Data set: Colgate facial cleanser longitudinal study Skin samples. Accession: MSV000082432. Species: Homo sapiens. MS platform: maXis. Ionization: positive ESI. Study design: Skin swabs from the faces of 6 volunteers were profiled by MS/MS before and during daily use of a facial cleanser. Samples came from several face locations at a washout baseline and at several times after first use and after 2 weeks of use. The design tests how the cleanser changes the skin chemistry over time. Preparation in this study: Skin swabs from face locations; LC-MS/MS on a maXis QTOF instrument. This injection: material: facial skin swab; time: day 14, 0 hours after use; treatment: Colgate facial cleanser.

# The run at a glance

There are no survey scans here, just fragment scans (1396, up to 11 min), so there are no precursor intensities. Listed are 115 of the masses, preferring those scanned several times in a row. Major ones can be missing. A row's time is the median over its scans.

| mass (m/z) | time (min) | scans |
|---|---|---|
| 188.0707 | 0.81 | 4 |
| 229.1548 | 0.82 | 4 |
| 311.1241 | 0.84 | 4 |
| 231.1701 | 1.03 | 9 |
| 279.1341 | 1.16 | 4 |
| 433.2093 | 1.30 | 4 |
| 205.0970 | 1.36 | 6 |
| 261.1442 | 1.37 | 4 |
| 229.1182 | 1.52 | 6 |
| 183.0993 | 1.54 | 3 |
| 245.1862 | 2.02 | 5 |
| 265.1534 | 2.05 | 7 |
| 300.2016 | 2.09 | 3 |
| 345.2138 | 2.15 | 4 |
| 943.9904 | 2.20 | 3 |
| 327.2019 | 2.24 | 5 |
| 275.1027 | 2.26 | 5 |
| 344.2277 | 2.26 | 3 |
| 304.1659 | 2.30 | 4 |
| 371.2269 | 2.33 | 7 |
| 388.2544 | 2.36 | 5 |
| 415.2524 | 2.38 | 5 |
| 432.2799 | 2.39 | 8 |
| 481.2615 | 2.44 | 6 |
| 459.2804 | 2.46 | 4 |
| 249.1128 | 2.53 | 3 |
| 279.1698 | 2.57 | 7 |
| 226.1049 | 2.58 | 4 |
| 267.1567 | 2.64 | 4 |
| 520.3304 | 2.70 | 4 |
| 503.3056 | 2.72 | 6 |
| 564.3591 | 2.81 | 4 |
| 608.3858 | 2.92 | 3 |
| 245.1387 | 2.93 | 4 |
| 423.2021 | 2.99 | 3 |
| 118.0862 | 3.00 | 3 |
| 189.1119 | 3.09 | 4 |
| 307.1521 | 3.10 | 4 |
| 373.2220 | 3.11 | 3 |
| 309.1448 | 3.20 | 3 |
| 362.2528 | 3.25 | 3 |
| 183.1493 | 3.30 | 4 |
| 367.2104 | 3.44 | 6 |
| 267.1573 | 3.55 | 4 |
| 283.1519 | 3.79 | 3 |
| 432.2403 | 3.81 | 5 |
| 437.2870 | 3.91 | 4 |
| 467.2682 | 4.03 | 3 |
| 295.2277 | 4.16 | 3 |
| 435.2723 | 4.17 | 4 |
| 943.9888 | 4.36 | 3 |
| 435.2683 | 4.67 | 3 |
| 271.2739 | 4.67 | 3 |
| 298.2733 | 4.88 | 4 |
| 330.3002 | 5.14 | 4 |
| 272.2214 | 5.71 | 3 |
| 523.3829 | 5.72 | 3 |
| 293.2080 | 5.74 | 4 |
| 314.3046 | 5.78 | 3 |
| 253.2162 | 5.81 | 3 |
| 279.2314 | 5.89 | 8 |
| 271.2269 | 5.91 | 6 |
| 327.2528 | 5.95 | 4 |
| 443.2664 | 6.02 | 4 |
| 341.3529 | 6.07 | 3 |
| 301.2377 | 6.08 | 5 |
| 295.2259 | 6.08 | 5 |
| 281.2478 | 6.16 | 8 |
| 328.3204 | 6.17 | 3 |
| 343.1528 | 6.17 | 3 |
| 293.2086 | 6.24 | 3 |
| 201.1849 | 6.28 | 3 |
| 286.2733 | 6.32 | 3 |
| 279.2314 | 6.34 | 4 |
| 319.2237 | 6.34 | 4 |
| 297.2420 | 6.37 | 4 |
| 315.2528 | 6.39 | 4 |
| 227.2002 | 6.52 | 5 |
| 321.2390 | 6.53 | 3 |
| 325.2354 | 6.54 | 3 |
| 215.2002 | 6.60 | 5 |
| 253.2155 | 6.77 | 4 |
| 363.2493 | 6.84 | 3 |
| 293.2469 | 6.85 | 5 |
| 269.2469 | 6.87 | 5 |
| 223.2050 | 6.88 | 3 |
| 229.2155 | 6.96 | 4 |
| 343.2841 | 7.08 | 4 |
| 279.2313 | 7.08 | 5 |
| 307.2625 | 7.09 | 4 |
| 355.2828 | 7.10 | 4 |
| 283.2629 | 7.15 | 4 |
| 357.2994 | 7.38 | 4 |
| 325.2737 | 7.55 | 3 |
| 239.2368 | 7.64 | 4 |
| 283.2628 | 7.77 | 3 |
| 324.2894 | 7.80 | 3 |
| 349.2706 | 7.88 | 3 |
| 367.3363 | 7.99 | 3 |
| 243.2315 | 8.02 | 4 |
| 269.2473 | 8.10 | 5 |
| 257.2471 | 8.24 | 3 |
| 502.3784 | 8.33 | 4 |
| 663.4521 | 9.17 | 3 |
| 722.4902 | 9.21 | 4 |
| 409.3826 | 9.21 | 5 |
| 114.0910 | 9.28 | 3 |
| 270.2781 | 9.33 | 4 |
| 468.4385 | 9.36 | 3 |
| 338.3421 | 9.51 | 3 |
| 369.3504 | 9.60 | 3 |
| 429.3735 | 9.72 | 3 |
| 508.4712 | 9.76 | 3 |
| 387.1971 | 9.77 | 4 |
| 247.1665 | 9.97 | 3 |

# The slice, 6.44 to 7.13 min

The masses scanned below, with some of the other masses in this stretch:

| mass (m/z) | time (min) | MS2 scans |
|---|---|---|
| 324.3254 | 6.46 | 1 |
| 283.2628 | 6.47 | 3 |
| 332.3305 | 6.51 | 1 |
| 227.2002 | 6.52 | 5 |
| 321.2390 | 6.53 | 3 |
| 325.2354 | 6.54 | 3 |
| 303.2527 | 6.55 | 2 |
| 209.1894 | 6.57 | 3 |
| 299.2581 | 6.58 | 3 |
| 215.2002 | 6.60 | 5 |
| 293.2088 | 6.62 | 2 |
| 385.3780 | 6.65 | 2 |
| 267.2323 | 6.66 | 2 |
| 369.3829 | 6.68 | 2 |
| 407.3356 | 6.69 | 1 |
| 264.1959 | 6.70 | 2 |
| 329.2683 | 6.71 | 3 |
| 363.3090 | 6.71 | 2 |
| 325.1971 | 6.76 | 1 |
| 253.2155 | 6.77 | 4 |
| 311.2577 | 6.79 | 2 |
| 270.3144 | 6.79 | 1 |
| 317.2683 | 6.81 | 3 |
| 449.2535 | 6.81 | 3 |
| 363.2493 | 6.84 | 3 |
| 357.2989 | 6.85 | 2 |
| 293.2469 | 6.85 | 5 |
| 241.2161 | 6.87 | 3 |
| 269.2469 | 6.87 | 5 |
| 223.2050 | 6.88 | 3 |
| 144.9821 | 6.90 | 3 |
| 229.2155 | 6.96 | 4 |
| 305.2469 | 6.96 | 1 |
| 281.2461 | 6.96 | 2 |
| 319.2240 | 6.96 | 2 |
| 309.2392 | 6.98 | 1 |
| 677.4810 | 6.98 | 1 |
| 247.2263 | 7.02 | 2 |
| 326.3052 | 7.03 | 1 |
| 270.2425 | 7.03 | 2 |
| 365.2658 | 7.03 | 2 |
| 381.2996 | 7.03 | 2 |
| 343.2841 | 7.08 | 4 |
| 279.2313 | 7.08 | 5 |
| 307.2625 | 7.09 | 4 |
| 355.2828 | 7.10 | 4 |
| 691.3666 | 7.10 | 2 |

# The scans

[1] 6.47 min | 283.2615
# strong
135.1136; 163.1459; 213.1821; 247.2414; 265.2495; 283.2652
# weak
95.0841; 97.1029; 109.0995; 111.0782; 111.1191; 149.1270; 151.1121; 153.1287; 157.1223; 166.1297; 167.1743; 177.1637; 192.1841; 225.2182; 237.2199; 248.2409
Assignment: The ion is C18H35O2+. Some main peaks are unassigned, so the spectrum may be mixed.

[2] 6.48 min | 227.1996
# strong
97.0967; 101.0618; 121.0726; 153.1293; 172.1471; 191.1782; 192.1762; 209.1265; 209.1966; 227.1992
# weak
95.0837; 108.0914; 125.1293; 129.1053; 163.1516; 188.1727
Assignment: Likely formula C14H26O2 ([M+H]+, ion C14H27O2+). Some main peaks are unassigned, so the spectrum may be mixed.

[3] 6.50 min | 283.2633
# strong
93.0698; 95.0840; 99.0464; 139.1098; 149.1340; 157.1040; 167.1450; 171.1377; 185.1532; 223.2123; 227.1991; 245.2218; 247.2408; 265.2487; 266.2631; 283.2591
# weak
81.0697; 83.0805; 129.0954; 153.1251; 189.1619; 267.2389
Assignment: The ion is C18H35O2+. Some main peaks are unassigned, so the spectrum may be mixed.

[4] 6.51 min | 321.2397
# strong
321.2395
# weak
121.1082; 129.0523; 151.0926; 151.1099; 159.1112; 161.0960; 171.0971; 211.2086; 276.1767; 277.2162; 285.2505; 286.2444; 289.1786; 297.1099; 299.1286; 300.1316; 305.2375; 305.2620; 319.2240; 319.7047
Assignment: The ion is C20H33O3+. This scan alone may not settle the call.

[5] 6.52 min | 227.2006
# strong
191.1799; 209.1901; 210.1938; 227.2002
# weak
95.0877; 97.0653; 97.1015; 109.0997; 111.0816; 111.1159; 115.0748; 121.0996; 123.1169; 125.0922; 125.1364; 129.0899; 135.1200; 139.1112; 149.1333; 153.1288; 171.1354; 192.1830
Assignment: [M+H]+ of C14H26O2; a weak lead is delta-Tetradecalactone, CCCCCCCCCC1CCCC(=O)O1 or something close to it. (p = 0.51).
Candidates for C14H26O2 [M+H]+, with the chance of each: delta-Tetradecalactone, CCCCCCCCCC1CCCC(=O)O1 36% | gamma-Tetradecalactone, CCCCCCCCCCC1CCC(=O)O1 7% | 8-heptyloxocan-2-one, CCCCCCCC1CCCCCC(=O)O1 4% | not listed 53%
Fragment ions: 97.0653 C6H9O+ | 97.1015 C7H13+ | 109.0997 C8H13+ | 111.1159 C8H15+ | 115.0748 C6H11O2+ | 123.1169 C9H15+ | 129.0899 C7H13O2+ loss of C7H14 | 139.1112 C9H15O+ loss of C5H12O | 149.1333 C11H17+ | 191.1799 C14H23+ loss of 2 H2O | 209.1901 C14H25O+ loss of H2O | 227.2002 C14H27O2+ precursor

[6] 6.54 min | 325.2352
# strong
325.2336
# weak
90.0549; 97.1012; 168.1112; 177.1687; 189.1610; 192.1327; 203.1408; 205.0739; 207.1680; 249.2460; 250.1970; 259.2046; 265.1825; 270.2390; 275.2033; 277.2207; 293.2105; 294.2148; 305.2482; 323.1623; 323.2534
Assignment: Losses from the precursor: CH4O to 293.2105. Small ions: 97.1012 C7H13+, 90.0549 C3H8NO2+.

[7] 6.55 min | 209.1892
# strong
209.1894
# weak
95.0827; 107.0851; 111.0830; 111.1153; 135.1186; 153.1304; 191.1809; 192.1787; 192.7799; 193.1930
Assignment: The ion is C14H25O+. This scan alone may not settle the call.

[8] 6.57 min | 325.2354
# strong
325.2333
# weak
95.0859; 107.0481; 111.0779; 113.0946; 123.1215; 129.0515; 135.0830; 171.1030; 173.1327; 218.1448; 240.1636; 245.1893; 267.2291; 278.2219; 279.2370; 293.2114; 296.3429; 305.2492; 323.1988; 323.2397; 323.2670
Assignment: Ranked ion formulas (unconfirmed): C19H33O4+ 0.18. Small ions: 95.0859 C7H11+.

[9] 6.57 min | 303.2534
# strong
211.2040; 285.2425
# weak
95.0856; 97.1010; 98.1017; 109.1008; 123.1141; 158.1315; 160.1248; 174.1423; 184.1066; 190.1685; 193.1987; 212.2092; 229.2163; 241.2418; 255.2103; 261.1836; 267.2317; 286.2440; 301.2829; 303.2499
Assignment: Tentatively the lipid MG 14:0 (C17H34O4, [M+H]+). (p = 0.53).
Fragment ions: 95.0856 C7H11+ | 97.1010 C7H13+ | 109.1008 C8H13+ | 211.2040 C14H27O+ loss of C3H8O3 | 229.2163 C14H29O2+ loss of C3H6O2 | 267.2317 C17H31O2+ loss of 2 H2O | 285.2425 C17H33O3+ loss of H2O | 303.2499 C17H35O4+ precursor

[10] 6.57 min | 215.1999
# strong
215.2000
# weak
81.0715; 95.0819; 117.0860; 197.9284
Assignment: The ion is C13H27O2+. This scan alone may not settle the call.

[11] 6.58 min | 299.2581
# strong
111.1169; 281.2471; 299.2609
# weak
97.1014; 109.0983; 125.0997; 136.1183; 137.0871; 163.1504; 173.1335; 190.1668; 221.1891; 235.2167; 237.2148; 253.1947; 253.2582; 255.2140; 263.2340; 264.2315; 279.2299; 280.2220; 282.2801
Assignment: Ranked ion formulas (unconfirmed): C18H35O3+ 0.56. Under C18H35O3+: peaks explained: 281.2471 C18H33O2+, 221.1891 C15H25O+, 111.1169 C8H15+, 97.1014 C7H13+. Losses from the precursor: H2O to 281.2471.

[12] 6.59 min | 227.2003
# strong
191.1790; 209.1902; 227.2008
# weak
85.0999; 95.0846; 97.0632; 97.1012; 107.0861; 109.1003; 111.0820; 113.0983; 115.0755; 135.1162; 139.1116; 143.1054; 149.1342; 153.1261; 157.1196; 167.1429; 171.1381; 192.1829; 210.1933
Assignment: [M+H]+ of C14H26O2; a weak lead is delta-Tetradecalactone, CCCCCCCCCC1CCCC(=O)O1 or something close to it. (p = 0.51).
Candidates for C14H26O2 [M+H]+, with the chance of each: delta-Tetradecalactone, CCCCCCCCCC1CCCC(=O)O1 36% | gamma-Tetradecalactone, CCCCCCCCCCC1CCC(=O)O1 7% | 8-heptyloxocan-2-one, CCCCCCCC1CCCCCC(=O)O1 4% | not listed 53%
Fragment ions: 85.0999 C6H13+ | 95.0846 C7H11+ | 97.1012 C7H13+ | 107.0861 C8H11+ | 109.1003 C8H13+ | 115.0755 C6H11O2+ | 139.1116 C9H15O+ loss of C5H12O | 143.1054 C8H15O2+ loss of C6H12 | 153.1261 C10H17O+ loss of C4H10O | 167.1429 C11H19O+ loss of C3H8O | 171.1381 C10H19O2+ loss of C4H8 | 191.1790 C14H23+ loss of 2 H2O | 209.1902 C14H25O+ loss of H2O | 227.2008 C14H27O2+ precursor

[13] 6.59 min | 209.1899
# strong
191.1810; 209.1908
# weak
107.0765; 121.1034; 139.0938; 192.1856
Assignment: The ion is C14H25O+. This scan alone may not settle the call.

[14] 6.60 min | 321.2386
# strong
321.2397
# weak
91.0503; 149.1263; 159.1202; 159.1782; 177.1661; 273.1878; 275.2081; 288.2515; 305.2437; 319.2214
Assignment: The ion is C18H34NaO3+. Another ion of the same compound would help confirm this.

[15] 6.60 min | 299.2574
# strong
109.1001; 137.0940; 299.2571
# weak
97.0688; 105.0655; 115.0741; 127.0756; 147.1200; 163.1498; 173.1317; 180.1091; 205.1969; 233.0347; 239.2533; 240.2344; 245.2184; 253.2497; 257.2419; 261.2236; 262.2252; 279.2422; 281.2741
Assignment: Likely formula C18H34O3 ([M+H]+, ion C18H35O3+). Some main peaks are unassigned, so the spectrum may be mixed.

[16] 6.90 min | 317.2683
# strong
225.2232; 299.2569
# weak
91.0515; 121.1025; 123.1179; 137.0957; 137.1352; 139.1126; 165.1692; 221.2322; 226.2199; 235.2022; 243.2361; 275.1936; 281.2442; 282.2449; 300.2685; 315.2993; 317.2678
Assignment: The ion is C18H37O4+. This scan alone may not settle the call.

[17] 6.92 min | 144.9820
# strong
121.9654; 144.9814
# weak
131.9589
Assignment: Ion formula probably C5H2N2NaS+. This scan alone may not settle the call. Some main peaks are unassigned, so the spectrum may be mixed.

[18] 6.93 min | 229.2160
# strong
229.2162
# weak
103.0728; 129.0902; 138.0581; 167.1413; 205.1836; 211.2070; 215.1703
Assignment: Likely formula C14H28O2 ([M+H]+, ion C14H29O2+).

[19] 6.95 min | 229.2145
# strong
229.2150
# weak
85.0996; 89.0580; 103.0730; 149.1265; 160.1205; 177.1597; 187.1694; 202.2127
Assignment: The ion is C14H29O2+. This scan alone may not settle the call.

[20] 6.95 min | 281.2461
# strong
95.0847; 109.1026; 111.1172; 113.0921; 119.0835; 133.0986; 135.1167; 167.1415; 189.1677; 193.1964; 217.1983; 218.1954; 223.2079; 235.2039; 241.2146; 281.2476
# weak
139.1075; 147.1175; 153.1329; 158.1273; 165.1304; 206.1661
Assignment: Probably FA 16:2 ethyl ester, C18H32O2, as [M+H]+.

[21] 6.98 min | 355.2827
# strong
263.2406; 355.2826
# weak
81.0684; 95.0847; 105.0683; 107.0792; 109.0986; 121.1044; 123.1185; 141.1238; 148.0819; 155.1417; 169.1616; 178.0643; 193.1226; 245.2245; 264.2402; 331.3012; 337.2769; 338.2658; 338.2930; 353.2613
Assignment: The ion is C21H39O4+.

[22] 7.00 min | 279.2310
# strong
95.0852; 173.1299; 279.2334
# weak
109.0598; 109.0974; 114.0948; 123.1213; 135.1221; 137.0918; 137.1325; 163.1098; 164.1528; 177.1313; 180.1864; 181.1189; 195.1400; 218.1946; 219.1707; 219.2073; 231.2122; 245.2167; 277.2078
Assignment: The ion is C18H31O2+. Some main peaks are unassigned, so the spectrum may be mixed.

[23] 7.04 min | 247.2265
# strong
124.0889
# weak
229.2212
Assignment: Ion formula probably C14H31O3+. This scan alone may not settle the call.

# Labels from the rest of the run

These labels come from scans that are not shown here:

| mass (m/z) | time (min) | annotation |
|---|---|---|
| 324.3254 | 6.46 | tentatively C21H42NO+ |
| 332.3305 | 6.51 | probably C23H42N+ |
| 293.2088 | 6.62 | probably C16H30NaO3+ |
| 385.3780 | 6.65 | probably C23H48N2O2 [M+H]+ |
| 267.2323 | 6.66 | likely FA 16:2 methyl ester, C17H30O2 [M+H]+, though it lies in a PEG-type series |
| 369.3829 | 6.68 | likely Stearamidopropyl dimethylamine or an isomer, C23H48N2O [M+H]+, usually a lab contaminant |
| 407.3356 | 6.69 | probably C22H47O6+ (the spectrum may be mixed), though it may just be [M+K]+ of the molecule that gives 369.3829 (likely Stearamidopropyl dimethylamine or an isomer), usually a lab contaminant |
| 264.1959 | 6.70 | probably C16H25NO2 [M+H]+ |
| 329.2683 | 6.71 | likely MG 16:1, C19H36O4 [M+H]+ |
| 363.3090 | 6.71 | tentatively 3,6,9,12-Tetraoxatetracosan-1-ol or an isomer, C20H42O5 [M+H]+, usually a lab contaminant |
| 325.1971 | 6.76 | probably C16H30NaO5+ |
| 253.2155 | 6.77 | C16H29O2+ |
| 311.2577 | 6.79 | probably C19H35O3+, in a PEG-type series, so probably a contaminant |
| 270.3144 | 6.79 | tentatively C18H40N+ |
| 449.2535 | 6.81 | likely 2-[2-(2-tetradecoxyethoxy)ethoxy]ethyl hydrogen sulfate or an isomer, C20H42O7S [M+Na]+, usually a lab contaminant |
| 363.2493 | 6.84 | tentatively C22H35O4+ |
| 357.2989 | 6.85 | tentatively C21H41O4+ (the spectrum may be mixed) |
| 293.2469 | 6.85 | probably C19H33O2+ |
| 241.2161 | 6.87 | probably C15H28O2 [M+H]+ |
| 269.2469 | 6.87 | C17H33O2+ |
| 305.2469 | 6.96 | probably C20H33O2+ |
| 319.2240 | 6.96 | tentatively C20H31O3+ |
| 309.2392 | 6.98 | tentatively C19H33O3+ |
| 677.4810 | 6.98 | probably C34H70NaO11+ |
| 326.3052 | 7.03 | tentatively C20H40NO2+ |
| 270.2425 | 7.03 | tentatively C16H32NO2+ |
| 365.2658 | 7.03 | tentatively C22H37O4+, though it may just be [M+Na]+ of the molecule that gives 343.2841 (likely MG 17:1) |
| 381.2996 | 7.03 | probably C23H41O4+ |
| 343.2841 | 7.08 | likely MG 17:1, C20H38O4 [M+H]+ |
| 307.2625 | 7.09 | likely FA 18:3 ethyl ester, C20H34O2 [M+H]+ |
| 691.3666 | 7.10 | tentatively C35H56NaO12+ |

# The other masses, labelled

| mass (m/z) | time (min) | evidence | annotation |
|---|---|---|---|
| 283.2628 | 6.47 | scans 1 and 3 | probably C18H35O2+ (the spectrum may be mixed) |
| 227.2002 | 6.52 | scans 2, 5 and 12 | tentatively delta-Tetradecalactone or an isomer, C14H26O2 [M+H]+ |
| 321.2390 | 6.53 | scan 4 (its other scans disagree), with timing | probably C20H33O3+, though it may just be [M+Na]+ of the molecule that gives 299.2581 (C18H34O3) |
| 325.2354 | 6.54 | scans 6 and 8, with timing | probably [M+Na]+ of the molecule that gives 303.2527 (tentatively MG 14:0) |
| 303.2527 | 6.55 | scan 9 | tentatively MG 14:0, C17H34O4 [M+H]+ |
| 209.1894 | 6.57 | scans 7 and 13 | probably C14H25O+ |
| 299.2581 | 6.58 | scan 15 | probably C18H34O3 [M+H]+ (the spectrum may be mixed) |
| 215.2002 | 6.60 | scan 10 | probably C13H27O2+ |
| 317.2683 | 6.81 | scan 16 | probably C18H37O4+ |
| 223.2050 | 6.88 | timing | probably [M+H-H2O]+ of the molecule that gives 241.2161 (C15H28O2) |
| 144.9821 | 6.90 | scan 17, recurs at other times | tentatively C5H2N2NaS+ (the spectrum may be mixed) (perhaps background, or a peak's tail) |
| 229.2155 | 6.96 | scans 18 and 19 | probably C14H28O2 [M+H]+ |
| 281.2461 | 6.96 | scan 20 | likely FA 16:2 ethyl ester, C18H32O2 [M+H]+ |
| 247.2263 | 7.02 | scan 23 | tentatively C14H31O3+ |
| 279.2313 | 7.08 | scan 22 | probably C18H31O2+ (the spectrum may be mixed) |
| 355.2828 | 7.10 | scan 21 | probably C21H39O4+, in a PEG-type series, so probably a contaminant |

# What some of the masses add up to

- At 6.55 min, 2 masses probably come from one molecule, tentatively MG 14:0 (C17H34O4): 303.2527 [M+H]+ and 325.2354 [M+Na]+.
- At 6.87 min, 2 masses probably come from one molecule, C15H28O2: 241.2161 [M+H]+ and 223.2050 [M+H-H2O]+.